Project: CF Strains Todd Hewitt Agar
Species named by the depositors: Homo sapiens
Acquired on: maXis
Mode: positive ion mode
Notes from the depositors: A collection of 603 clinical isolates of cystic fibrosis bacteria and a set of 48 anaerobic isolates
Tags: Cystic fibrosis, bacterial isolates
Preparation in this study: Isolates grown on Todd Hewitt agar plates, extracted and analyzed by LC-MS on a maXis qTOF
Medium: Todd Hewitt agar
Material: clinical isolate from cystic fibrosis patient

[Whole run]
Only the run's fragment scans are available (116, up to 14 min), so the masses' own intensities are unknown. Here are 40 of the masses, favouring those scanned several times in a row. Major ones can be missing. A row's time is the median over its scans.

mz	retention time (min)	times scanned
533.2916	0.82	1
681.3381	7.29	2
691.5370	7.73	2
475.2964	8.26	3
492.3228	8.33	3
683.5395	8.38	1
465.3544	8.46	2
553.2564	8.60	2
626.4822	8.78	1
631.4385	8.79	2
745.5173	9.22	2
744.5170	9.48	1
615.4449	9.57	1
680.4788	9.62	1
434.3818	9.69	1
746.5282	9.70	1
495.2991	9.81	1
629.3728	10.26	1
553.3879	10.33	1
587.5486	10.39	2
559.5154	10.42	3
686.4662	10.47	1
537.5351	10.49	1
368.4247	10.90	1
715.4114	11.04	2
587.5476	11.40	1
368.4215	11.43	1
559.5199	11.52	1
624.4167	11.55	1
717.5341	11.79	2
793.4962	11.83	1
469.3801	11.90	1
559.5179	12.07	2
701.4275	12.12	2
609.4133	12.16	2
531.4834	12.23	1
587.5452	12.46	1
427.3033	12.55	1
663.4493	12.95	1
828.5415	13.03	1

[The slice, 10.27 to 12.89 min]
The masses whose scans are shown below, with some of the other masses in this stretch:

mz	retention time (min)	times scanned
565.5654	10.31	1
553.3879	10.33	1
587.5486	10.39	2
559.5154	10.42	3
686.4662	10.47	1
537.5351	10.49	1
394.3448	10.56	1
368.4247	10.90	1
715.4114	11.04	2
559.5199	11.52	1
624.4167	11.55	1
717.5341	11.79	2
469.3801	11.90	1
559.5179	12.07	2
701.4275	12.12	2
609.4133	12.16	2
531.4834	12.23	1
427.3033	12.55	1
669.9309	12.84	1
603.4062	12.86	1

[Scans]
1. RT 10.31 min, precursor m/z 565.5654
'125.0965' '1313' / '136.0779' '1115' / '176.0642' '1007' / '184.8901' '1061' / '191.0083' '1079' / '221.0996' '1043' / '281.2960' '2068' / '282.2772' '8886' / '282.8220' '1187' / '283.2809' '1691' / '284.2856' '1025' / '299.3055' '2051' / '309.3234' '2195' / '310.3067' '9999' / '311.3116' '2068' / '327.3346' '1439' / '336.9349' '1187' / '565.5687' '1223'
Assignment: Ion formula probably C36H73N2O2+. Some main peaks are unassigned, so the spectrum may be mixed.

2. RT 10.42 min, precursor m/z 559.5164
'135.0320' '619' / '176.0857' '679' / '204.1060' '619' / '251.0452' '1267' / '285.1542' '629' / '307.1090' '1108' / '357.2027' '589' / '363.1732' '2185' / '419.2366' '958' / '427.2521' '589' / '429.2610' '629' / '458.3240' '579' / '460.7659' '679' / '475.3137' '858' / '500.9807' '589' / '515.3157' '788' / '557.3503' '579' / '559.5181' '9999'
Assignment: Ion formula probably C34H68N2NaO2+. This ion alone may not settle the call.

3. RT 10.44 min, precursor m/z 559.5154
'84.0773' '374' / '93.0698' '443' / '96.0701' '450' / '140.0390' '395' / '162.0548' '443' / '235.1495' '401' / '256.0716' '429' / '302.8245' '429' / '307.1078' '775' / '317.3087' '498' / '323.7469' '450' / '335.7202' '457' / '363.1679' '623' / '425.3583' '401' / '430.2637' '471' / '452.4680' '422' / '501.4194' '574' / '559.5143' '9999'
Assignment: Ion formula probably C34H68N2NaO2+. This ion alone may not settle the call.

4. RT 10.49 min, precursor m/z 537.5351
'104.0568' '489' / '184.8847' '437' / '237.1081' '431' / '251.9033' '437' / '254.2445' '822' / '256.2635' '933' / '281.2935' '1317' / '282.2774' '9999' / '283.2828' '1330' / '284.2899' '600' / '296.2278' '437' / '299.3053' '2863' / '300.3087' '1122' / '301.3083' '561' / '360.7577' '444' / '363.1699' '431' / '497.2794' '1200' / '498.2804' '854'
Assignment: C34H69N2O2+; most likely C34H68N2O2 as [M+H]+. No structure assigned. (p = 0.78).
Assigned peaks:
- 256.2635 C16H34NO+
- 281.2935 C18H37N2+
- 282.2774 C18H36NO+
- 299.3053 C18H39N2O+
Ranked candidates for C34H68N2O2 [M+H]+:
- N-[2-(hexadecanoylamino)ethyl]hexadecanamide, CCCCCCCCCCCCCCCC(=O)NCCNC(=O)CCCCCCCCCCCCCCC (0.22)
- 2-hexyl-N-[2-(2-hexyldecanoylamino)ethyl]decanamide, CCCCCCCCC(CCCCCC)C(=O)NCCNC(=O)C(CCCCCC)CCCCCCCC (0.04)
- something else (0.74)

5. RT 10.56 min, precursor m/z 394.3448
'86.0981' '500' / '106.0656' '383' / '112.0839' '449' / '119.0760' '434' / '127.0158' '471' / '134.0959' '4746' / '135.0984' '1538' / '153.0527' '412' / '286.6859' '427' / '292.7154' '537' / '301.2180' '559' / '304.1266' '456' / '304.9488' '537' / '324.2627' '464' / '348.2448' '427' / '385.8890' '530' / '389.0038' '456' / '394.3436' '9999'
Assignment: Ion formula probably C28H44N+. The call may need more than this one scan. (p = 0.51).
Assigned peaks:
- 106.0656 C7H8N+
- 134.0959 C9H12N+
- 394.3436 C28H44N+ precursor
Ranked candidates for C28H43N [M+H]+:
- DODPA, CC(C)(C)CC(C)(C)c1ccc(Nc2ccc(C(C)(C)CC(C)(C)C)cc2)cc1 (0.25)
- something else (0.75)

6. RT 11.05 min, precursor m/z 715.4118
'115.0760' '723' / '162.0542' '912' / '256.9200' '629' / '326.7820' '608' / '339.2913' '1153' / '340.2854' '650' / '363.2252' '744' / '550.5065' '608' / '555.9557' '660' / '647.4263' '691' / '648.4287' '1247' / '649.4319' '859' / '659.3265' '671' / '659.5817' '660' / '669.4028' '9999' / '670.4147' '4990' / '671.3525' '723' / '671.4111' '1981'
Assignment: Losses from the precursor: CH2O2 to 669.4028. Low-mass fragments fit 115.0760 C6H11O2+. Formula: undetermined. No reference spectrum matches.

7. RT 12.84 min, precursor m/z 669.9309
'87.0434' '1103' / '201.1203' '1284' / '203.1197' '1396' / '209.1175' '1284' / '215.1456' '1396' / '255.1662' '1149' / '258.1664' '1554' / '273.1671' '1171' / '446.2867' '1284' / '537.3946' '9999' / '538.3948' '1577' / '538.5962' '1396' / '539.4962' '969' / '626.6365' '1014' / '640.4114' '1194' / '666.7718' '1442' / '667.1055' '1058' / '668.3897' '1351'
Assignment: Low-mass fragments fit 87.0434 C4H7O2+. Formula: undetermined. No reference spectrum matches.

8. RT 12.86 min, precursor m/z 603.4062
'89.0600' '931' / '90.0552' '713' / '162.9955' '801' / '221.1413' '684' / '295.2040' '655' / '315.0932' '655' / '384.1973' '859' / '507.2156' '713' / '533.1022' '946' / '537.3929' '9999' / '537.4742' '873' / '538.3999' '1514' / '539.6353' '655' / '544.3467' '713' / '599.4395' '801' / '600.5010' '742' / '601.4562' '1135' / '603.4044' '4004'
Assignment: Low-mass fragments fit 90.0552 C3H8NO2+, 89.0600 C4H9O2+. Formula: undetermined. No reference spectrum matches.

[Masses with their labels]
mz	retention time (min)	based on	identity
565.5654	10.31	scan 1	tentatively C36H73N2O2+ (the spectrum may be mixed)
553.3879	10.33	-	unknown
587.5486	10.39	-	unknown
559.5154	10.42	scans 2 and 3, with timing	probably [M+Na]+ of the molecule that gives 537.5351 (C34H68N2O2)
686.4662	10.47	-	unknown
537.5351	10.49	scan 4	probably C34H68N2O2 [M+H]+
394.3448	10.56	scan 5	tentatively C28H44N+
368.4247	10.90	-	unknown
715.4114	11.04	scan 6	unknown
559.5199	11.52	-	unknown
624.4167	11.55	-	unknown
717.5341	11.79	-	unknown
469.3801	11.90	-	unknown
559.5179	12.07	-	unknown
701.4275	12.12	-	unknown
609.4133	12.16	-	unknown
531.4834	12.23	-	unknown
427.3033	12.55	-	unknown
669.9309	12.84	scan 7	unknown
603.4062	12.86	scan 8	unknown

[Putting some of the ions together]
- At 10.49 min, 2 masses probably come from one molecule, C34H68N2O2: 537.5351 [M+H]+ and 559.5154 [M+Na]+.